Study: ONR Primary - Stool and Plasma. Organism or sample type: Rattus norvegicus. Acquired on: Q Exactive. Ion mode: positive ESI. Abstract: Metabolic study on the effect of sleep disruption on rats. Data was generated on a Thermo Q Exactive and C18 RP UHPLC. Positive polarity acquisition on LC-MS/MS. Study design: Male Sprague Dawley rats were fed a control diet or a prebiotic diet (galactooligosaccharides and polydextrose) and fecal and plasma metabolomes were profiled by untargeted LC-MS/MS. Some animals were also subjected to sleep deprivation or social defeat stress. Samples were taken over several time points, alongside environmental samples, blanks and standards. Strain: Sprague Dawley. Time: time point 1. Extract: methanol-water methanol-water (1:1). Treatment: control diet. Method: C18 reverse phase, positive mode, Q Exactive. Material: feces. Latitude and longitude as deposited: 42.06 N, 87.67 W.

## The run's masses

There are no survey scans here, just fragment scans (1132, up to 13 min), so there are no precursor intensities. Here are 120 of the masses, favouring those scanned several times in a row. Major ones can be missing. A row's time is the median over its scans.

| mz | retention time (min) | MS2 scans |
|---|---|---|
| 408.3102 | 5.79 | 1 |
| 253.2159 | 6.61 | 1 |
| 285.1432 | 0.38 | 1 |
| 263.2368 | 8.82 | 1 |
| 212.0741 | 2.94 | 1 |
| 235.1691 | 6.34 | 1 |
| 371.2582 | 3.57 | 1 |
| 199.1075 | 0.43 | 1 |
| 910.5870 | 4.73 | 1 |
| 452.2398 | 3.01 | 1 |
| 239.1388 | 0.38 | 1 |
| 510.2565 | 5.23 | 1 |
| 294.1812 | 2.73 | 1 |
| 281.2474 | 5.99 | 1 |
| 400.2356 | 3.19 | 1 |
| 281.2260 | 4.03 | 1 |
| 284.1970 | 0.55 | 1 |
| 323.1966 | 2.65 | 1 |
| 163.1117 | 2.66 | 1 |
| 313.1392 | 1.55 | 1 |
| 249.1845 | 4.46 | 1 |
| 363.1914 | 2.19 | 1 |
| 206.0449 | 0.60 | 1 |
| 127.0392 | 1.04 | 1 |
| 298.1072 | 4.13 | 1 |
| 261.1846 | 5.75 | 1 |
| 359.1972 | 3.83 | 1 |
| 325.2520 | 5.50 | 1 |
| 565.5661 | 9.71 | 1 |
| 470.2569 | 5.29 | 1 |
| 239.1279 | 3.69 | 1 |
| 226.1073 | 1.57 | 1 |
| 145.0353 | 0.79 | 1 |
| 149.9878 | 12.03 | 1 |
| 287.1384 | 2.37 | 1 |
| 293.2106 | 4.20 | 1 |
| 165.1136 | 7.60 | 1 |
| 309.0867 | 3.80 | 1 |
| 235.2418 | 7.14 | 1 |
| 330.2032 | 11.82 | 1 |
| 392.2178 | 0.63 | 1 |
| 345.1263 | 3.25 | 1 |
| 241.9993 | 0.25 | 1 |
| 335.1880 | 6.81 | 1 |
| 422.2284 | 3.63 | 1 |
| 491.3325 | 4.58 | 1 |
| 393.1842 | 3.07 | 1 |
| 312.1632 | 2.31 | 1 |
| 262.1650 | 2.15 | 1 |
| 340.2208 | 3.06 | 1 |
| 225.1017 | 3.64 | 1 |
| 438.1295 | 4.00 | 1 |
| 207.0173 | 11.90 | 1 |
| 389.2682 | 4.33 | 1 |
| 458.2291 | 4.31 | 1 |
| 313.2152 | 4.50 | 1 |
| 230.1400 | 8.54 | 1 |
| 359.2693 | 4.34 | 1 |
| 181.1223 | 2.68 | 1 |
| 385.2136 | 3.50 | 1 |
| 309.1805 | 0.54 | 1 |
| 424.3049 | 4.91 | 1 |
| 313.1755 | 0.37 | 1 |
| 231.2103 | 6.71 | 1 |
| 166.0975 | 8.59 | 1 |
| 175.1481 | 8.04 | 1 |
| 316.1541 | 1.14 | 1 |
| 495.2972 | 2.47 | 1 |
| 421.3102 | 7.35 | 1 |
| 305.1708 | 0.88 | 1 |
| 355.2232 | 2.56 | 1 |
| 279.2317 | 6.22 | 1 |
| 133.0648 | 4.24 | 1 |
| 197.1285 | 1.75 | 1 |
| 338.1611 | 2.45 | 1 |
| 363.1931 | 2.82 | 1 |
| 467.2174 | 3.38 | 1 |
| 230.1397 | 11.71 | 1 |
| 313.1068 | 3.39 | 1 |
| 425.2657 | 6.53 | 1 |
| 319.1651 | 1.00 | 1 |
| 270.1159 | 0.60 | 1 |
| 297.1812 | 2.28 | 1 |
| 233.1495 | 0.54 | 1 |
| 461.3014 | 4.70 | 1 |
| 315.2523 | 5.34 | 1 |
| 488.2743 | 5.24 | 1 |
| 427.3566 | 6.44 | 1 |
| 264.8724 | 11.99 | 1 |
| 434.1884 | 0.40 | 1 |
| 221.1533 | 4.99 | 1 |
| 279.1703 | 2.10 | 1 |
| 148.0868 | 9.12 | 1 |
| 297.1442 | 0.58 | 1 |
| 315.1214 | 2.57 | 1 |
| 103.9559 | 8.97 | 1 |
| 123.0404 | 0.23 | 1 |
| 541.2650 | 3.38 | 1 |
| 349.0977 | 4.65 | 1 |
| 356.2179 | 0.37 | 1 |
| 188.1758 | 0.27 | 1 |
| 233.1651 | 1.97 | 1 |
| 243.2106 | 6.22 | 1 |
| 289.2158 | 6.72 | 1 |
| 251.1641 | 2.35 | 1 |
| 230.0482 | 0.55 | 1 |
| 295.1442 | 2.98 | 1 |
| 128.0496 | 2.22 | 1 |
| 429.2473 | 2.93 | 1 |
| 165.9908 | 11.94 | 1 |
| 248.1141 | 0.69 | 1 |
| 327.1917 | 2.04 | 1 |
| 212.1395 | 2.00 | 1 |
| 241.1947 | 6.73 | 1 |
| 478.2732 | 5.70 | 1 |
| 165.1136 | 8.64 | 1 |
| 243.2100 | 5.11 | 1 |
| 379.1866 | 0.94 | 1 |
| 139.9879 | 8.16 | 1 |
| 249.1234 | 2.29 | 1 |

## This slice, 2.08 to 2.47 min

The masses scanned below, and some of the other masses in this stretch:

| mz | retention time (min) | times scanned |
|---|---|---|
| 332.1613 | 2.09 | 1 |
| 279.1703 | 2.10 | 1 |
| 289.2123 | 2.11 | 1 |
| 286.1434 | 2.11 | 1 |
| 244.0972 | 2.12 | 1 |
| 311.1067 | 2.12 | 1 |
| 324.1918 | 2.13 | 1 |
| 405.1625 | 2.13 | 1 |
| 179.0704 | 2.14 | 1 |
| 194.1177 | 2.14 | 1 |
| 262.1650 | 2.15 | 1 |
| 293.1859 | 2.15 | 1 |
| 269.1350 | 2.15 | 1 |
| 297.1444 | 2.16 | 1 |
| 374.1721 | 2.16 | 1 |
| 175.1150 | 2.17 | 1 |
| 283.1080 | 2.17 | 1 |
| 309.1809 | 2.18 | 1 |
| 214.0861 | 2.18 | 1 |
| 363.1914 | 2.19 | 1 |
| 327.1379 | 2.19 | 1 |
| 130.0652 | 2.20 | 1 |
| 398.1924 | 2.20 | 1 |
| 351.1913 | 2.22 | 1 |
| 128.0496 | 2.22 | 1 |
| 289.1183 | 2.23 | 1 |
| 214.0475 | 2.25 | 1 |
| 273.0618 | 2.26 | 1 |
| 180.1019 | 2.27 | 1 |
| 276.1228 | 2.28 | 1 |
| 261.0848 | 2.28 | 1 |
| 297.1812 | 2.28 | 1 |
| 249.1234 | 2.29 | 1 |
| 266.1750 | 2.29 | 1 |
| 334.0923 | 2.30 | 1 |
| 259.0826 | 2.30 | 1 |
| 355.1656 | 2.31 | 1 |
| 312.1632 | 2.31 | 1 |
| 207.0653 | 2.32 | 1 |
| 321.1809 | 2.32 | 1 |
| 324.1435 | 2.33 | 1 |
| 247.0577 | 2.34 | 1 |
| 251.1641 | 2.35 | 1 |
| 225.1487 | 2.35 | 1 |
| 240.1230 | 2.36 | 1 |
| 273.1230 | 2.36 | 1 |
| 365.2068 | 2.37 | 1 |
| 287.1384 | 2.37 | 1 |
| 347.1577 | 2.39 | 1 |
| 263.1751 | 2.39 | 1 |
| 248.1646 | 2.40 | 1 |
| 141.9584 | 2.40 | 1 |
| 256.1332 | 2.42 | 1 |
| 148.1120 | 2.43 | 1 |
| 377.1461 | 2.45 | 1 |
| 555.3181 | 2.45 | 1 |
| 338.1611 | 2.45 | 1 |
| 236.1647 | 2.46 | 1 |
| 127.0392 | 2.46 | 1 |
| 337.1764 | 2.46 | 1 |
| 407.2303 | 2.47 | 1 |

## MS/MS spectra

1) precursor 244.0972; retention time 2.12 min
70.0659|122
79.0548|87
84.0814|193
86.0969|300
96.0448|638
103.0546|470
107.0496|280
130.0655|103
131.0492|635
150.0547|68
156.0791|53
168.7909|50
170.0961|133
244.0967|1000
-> Ion formula C14H14NO3+; adduct and structure open.
Annotated peaks: 70.0659 C4H8N+ | 79.0548 C6H7+ | 96.0448 C5H6NO+ | 103.0546 C8H7+ | 107.0496 C7H7O+ | 130.0655 C9H8N+ | 131.0492 C9H7O+ | 150.0547 C8H8NO2+ | 170.0961 C12H12N+ | 244.0967 precursor

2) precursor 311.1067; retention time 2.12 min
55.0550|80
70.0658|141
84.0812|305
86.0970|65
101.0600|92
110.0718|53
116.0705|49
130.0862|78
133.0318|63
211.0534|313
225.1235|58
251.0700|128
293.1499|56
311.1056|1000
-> Low-mass fragments fit 116.0705 C5H10NO2+, 101.0600 C5H9O2+, 86.0970 C5H12N+, 84.0812 C5H10N+, 70.0658 C4H8N+, 55.0550 C4H7+. Often a marker: 86.0970 (leucine or isoleucine immonium), 84.0812 (lysine or pipecolate immonium), 70.0658 (proline immonium); isomers are possible.

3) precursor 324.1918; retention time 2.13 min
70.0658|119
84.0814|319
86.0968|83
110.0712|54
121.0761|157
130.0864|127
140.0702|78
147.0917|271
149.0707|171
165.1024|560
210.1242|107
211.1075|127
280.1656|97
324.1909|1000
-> Ion C16H26N3O4+; neutral C16H25N3O4, RDBE 6; structure open.
Annotated peaks: 70.0658 C4H8N+ | 84.0814 C5H10N+ | 86.0968 C5H12N+ | 110.0712 C5H8N3+ | 121.0761 C7H9N2+ | 130.0864 C6H12NO2+ | 140.0702 C7H10NO2+ | 147.0917 C9H11N2+ | 149.0707 C8H9N2O+ | 165.1024 C9H13N2O+ | 210.1242 C10H16N3O2+ | 211.1075 C10H15N2O3+ | 280.1656 C14H22N3O3+ | 324.1909 precursor

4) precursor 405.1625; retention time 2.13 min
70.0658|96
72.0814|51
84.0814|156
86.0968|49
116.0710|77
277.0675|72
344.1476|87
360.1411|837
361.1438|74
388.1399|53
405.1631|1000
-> Losses from the precursor: CH3NO to 360.1411. Ranked ion formulas (unconfirmed): C24H25N2O2S+, score 0.53; C18H26N2NaO7+, score 0.28. If right, neutral C24H24N2O2S, [M+H]+. Assuming C24H25N2O2S+: assigned product ions: 360.1411 C23H22NOS+, 344.1476 C23H22NS+, 277.0675 C18H13OS+, 116.0710 C5H10NO2+, 86.0968 C5H12N+, 84.0814 C5H10N+, 72.0814 C4H10N+, 70.0658 C4H8N+.

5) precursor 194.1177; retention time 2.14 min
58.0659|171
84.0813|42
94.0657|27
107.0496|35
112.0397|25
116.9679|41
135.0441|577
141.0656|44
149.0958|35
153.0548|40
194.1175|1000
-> Tentatively (4-carboxyphenyl)methyl-trimethylazanium, C[N+](C)(C)Cc1ccc(C(=O)O)cc1 (C11H16NO2, [M]+).
Annotated peaks: 58.0659 C3H8N+ | 84.0813 C5H10N+ | 94.0657 C6H8N+ | 107.0496 C7H7O+ | 112.0397 C5H6NO2+ | 135.0441 C8H7O2+ | 149.0958 C10H13O+ | 194.1175 precursor
Candidates for C11H16NO2 [M]+, with the chance of each: (4-carboxyphenyl)methyl-trimethylazanium, C[N+](C)(C)Cc1ccc(C(=O)O)cc1: 0.55 | (3-carboxyphenyl)methyl-trimethylazanium, C[N+](C)(C)Cc1cccc(C(=O)O)c1: 0.06 | not listed: 0.39

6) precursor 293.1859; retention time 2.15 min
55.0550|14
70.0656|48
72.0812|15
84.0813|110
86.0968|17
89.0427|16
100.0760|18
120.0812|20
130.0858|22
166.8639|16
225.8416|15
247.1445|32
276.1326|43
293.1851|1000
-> Ion formula probably C16H25N2O3+.
Annotated peaks: 55.0550 C4H7+ | 70.0656 C4H8N+ | 72.0812 C4H10N+ | 84.0813 C5H10N+ | 86.0968 C5H12N+ | 100.0760 C5H10NO+ | 120.0812 C8H10N+ | 130.0858 C6H12NO2+ | 247.1445 C14H19N2O2+ | 293.1851 precursor

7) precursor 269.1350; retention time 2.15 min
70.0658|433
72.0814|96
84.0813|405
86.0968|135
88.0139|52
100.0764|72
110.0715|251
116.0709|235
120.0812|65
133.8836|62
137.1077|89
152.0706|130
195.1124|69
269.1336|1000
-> Low-mass fragments fit 116.0709 C5H10NO2+, 110.0715 C5H8N3+, 100.0764 C5H10NO+, 72.0814 C4H10N+, 70.0658 C4H8N+. Often a marker: 110.0715 (histidine immonium), 70.0658 (proline immonium); isomers are possible. Ranked ion formulas (unconfirmed): C10H17N6O3+, score 0.22.

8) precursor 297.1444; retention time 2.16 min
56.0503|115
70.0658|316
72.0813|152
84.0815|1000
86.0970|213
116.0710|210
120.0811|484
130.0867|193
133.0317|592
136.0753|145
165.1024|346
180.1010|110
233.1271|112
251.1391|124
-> Ion formula probably C14H21N2O5+.
Annotated peaks: 56.0503 C3H6N+ | 70.0658 C4H8N+ | 72.0813 C4H10N+ | 84.0815 C5H10N+ | 86.0970 C5H12N+ | 116.0710 C5H10NO2+ | 120.0811 C8H10N+ | 130.0867 C6H12NO2+ | 136.0753 C8H10NO+ | 165.1024 C9H13N2O+ | 251.1391 C13H19N2O3+

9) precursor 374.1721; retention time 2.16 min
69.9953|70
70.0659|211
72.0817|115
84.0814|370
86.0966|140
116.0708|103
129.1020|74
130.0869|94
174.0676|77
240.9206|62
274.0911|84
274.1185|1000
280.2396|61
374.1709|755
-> Low-mass fragments fit 130.0869 C6H12NO2+, 116.0708 C5H10NO2+, 86.0966 C5H12N+, 84.0814 C5H10N+, 70.0659 C4H8N+. Often a marker: 84.0814 (lysine or pipecolate immonium), 70.0659 (proline immonium); isomers are possible. Ranked ion formulas (unconfirmed): C19H24N3O5+, score 0.09.

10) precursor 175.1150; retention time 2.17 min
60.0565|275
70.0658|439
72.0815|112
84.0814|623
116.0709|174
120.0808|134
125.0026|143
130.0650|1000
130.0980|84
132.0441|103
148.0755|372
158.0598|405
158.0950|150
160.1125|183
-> No annotation.

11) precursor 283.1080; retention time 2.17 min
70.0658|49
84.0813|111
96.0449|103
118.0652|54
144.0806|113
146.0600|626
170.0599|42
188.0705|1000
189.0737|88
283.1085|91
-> Ion formula C16H15N2O3+; adduct and structure open.
Annotated peaks: 70.0658 C4H8N+ | 96.0449 C5H6NO+ | 118.0652 C8H8N+ | 144.0806 C10H10N+ | 146.0600 C9H8NO+ | 170.0599 C11H8NO+ | 188.0705 C11H10NO2+ | 283.1085 precursor
Candidates for C16H15N2O3 [M]+, with the chance of each: O=C(O)C(Cc1c[nH]c2ccccc12)[n+]1cccc(O)c1 (in silico): 0.23 | not listed: 0.77

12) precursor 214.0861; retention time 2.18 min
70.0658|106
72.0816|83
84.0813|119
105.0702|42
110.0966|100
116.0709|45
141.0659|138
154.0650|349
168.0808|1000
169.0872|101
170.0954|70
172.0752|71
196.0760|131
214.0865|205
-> Ion formula C13H12NO2+; adduct and structure open.
Annotated peaks: 105.0702 C8H9+ | 154.0650 C11H8N+ | 168.0808 C12H10N+ | 172.0752 C11H10NO+ | 196.0760 C13H10NO+ | 214.0865 precursor

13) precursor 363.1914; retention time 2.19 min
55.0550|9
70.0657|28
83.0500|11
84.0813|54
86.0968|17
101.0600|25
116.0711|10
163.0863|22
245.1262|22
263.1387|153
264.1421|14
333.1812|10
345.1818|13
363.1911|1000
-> Ion C19H27N2O5+; neutral C19H26N2O5, RDBE 8; structure open.
Annotated peaks: 55.0550 C4H7+ | 70.0657 C4H8N+ | 83.0500 C5H7O+ | 84.0813 C5H10N+ | 86.0968 C5H12N+ | 101.0600 C5H9O2+ | 116.0711 C5H10NO2+ | 163.0863 C9H11N2O+ | 263.1387 C14H19N2O3+ | 333.1812 C18H25N2O4+ | 345.1818 C19H25N2O4+ | 363.1911 precursor

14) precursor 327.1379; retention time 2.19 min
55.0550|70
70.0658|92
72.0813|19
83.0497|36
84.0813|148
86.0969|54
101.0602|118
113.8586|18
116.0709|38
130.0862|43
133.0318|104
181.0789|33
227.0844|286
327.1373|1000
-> Low-mass fragments fit 130.0862 C6H12NO2+, 116.0709 C5H10NO2+, 101.0602 C5H9O2+, 86.0969 C5H12N+, 84.0813 C5H10N+, 83.0497 C5H7O+, 72.0813 C4H10N+, 70.0658 C4H8N+, 55.0550 C4H7+. Often a marker: 86.0969 (leucine or isoleucine immonium), 84.0813 (lysine or pipecolate immonium), 70.0658 (proline immonium); isomers are possible. Ranked ion formulas (unconfirmed): C15H23N2O4S+, score 0.14.

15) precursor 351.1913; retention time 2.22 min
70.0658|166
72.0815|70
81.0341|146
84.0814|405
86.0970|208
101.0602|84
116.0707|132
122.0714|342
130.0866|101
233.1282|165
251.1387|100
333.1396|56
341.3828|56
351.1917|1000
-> Ion formula probably C18H27N2O5+. This ion alone may not settle the call.
Annotated peaks: 70.0658 C4H8N+ | 72.0815 C4H10N+ | 81.0341 C5H5O+ | 84.0814 C5H10N+ | 86.0970 C5H12N+ | 101.0602 C5H9O2+ | 116.0707 C5H10NO2+ | 130.0866 C6H12NO2+ | 233.1282 C13H17N2O2+ | 251.1387 C13H19N2O3+ | 351.1917 precursor

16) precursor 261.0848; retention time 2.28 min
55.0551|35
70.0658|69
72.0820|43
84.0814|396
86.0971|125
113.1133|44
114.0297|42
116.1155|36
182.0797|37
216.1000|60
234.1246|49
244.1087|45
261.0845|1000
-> Ion formula C11H14N2NaO4+; adduct and structure open. This ion alone may not settle the call.
Annotated peaks: 55.0551 C4H7+ | 70.0658 C4H8N+ | 84.0814 C5H10N+ | 86.0971 C5H12N+ | 261.0845 precursor

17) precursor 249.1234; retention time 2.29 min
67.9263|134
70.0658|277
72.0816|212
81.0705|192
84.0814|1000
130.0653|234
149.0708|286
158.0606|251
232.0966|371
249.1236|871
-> Ion formula C13H17N2O3+; adduct and structure open.
Annotated peaks: 70.0658 C4H8N+ | 72.0816 C4H10N+ | 81.0705 C6H9+ | 84.0814 C5H10N+ | 130.0653 C9H8N+ | 149.0708 C8H9N2O+ | 158.0606 C10H8NO+ | 232.0966 C13H14NO3+ | 249.1236 precursor
Candidates for C13H16N2O3 [M+H]+, with the chance of each: CC(NCCc1c[nH]c2ccc(O)cc12)C(=O)O: 0.27 | not listed: 0.73

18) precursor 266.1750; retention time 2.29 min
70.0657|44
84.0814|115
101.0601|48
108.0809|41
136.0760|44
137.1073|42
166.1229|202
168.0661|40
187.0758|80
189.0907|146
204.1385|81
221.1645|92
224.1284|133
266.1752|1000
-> Ion formula C15H24NO3+; adduct and structure open.
Annotated peaks: 70.0657 C4H8N+ | 84.0814 C5H10N+ | 101.0601 C5H9O2+ | 108.0809 C7H10N+ | 136.0760 C8H10NO+ | 166.1229 C10H16NO+ | 168.0661 C8H10NO3+ | 189.0907 C12H13O2+ | 204.1385 C13H18NO+ | 224.1284 C12H18NO3+ | 266.1752 precursor

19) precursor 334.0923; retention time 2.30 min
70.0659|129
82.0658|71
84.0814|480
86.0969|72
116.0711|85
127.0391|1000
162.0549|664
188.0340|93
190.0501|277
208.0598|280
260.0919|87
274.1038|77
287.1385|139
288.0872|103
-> Ion C16H16NO7+; neutral C16H15NO7, RDBE 10; structure open.
Annotated peaks: 70.0659 C4H8N+ | 82.0658 C5H8N+ | 84.0814 C5H10N+ | 116.0711 C5H10NO2+ | 127.0391 C6H7O3+ | 162.0549 C9H8NO2+ | 188.0340 C10H6NO3+ | 190.0501 C10H8NO3+ | 208.0598 C10H10NO4+ | 260.0919 C14H14NO4+ | 288.0872 C15H14NO5+

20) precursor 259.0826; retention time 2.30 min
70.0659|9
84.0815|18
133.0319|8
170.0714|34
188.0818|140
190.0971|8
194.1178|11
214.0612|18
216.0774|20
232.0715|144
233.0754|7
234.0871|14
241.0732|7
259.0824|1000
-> Likely formula C12H10N4O3 ([M+H]+, ion C12H11N4O3+). Class: Pteridines and derivatives.
Annotated peaks: 170.0714 C10H8N3+ | 188.0818 C10H10N3O+ | 214.0612 C11H8N3O2+ | 216.0774 C11H10N3O2+ | 232.0715 C11H10N3O3+ | 241.0732 C12H9N4O2+ | 259.0824 precursor
Candidates for C12H10N4O3 [M+H]+, with the chance of each: 8-methoxy-7-methyl-1H-benzo[g]pteridine-2,4-dione, COc1cc2nc3[nH]c(=O)[nH]c(=O)c3nc2cc1C: 0.09 | 11-hydroxylumichrome, Cc1cc2nc3[nH]c(=O)[nH]c(=O)c3nc2cc1CO: 0.07 | not listed: 0.84

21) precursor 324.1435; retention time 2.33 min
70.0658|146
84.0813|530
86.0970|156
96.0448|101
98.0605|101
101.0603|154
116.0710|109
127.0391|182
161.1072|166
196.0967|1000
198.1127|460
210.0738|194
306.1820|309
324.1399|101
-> Ion formula probably C16H22NO6+.
Annotated peaks: 70.0658 C4H8N+ | 84.0813 C5H10N+ | 86.0970 C5H12N+ | 96.0448 C5H6NO+ | 98.0605 C5H8NO+ | 101.0603 C5H9O2+ | 116.0710 C5H10NO2+ | 127.0391 C6H7O3+ | 196.0967 C10H14NO3+ | 198.1127 C10H16NO3+

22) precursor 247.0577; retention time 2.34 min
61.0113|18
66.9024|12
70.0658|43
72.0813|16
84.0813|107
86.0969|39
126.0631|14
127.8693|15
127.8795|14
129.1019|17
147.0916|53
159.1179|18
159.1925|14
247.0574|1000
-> Low-mass fragments fit 86.0969 C5H12N+, 84.0813 C5H10N+, 72.0813 C4H10N+. Often a marker: 86.0969 (leucine or isoleucine immonium), 84.0813 (lysine or pipecolate immonium); isomers are possible.

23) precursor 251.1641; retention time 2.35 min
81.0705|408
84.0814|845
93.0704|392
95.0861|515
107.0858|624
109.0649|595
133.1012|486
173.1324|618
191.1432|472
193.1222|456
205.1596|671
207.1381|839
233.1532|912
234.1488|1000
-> Losses from the precursor: H2O to 233.1532, CH2O2 to 205.1596, C2H4O2 to 191.1432. Low-mass fragments fit 173.1324 C13H17+, 133.1012 C10H13+, 109.0649 C7H9O+, 107.0858 C8H11+, 95.0861 C7H11+, 93.0704 C7H9+, 84.0814 C5H10N+, 81.0705 C6H9+. Often a marker: 84.0814 (lysine or pipecolate immonium); isomers are possible.

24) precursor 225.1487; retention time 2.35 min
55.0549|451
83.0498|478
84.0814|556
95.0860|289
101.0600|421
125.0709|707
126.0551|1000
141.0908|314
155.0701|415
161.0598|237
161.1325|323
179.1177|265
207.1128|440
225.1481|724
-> Losses from the precursor: CH2O2 + H2O to 161.1325. Low-mass fragments fit 161.1325 C12H17+, 101.0600 C5H9O2+, 95.0860 C7H11+, 83.0498 C5H7O+, 55.0549 C4H7+.

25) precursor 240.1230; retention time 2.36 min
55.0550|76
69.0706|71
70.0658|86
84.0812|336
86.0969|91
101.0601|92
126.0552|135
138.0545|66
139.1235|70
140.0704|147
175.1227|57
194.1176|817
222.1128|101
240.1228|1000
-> Ion formula C12H18NO4+; adduct and structure open.
Annotated peaks: 55.0550 C4H7+ | 69.0706 C5H9+ | 70.0658 C4H8N+ | 84.0812 C5H10N+ | 86.0969 C5H12N+ | 101.0601 C5H9O2+ | 126.0552 C6H8NO2+ | 138.0545 C7H8NO2+ | 140.0704 C7H10NO2+ | 194.1176 C11H16NO2+ | 222.1128 C12H16NO3+ | 240.1228 precursor

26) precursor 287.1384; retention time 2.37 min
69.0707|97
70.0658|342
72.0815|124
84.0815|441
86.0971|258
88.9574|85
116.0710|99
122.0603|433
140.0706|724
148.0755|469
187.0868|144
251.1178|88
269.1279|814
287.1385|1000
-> Ion formula probably C16H19N2O3+. May be an in-source fragment.
Annotated peaks: 69.0707 C5H9+ | 70.0658 C4H8N+ | 72.0815 C4H10N+ | 84.0815 C5H10N+ | 86.0971 C5H12N+ | 116.0710 C5H10NO2+ | 122.0603 C7H8NO+ | 140.0706 C7H10NO2+ | 148.0755 C9H10NO+ | 187.0868 C11H11N2O+ | 251.1178 C16H15N2O+ | 269.1279 C16H17N2O2+ | 287.1385 precursor

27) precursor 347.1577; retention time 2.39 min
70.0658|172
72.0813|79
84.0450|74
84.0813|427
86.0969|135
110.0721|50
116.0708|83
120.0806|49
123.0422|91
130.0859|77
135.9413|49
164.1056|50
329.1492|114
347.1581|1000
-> Ion formula C16H24N2NaO5+; adduct and structure open. This ion alone may not settle the call.
Annotated peaks: 70.0658 C4H8N+ | 72.0813 C4H10N+ | 84.0450 C4H6NO+ | 84.0813 C5H10N+ | 86.0969 C5H12N+ | 116.0708 C5H10NO2+ | 120.0806 C8H10N+ | 123.0422 C5H8NaO2+ | 130.0859 C6H12NO2+ | 164.1056 C8H15NNaO+ | 347.1581 precursor

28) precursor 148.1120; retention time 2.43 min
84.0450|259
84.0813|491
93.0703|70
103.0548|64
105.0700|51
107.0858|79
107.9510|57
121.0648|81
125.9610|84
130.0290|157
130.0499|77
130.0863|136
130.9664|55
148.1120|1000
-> Ion formula C10H14N+; adduct and structure open. May be an in-source fragment.

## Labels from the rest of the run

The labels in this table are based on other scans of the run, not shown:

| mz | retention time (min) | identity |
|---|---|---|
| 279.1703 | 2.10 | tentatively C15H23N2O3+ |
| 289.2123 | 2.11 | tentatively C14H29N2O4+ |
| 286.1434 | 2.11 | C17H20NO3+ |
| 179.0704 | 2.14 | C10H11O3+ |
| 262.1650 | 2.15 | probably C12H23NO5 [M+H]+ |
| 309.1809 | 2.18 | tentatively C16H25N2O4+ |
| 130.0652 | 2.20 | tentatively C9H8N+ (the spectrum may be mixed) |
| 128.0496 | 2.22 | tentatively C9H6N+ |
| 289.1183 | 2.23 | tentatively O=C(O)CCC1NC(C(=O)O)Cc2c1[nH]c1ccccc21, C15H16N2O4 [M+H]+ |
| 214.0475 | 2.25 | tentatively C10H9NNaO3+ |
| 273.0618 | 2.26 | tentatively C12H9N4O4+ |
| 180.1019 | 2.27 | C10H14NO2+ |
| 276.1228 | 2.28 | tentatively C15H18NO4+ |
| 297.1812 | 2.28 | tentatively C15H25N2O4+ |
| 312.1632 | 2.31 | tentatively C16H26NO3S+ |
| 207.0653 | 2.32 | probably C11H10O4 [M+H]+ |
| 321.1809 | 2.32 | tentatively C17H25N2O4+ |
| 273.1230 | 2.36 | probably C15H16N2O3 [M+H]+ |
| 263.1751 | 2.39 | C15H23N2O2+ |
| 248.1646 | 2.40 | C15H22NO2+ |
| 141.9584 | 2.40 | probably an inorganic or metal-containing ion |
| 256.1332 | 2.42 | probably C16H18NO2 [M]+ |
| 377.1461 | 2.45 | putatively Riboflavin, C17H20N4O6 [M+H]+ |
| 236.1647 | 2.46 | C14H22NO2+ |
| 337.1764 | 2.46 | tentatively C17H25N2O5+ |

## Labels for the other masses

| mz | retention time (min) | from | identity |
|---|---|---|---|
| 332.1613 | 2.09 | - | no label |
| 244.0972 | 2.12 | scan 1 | C14H14NO3+ |
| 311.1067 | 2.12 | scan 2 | no label |
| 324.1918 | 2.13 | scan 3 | C16H26N3O4+ |
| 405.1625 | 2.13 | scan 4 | no label |
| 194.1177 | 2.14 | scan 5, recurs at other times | tentatively (4-carboxyphenyl)methyl-trimethylazanium, C11H16NO2 [M]+, usually a lab contaminant (perhaps background, or a peak's tail) |
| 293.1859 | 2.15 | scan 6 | tentatively C16H25N2O3+ |
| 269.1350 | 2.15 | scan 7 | no label |
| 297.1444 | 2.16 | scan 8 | tentatively C14H21N2O5+ |
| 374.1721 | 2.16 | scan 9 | no label |
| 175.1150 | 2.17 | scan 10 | no label |
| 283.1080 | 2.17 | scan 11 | C16H15N2O3+ |
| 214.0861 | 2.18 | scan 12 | C13H12NO2+ |
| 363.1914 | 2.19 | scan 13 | C19H27N2O5+ |
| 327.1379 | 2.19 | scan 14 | no label |
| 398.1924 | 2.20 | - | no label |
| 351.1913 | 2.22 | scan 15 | tentatively C18H27N2O5+ |
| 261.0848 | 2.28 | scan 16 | probably C11H14N2NaO4+ |
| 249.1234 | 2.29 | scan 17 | C13H17N2O3+ |
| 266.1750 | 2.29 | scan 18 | C15H24NO3+ |
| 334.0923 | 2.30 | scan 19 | C16H16NO7+ |
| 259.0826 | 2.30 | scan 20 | probably C12H10N4O3 [M+H]+ |
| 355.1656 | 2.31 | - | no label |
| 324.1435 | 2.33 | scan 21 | tentatively C16H22NO6+ |
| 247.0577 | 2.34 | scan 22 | no label |
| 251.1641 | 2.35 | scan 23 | no label |
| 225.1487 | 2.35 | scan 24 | no label |
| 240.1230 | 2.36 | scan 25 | C12H18NO4+ |
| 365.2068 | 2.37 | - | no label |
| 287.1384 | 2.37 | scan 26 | tentatively C16H19N2O3+ |
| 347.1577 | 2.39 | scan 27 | probably C16H24N2NaO5+ |
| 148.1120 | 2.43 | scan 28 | probably C10H14N+ |
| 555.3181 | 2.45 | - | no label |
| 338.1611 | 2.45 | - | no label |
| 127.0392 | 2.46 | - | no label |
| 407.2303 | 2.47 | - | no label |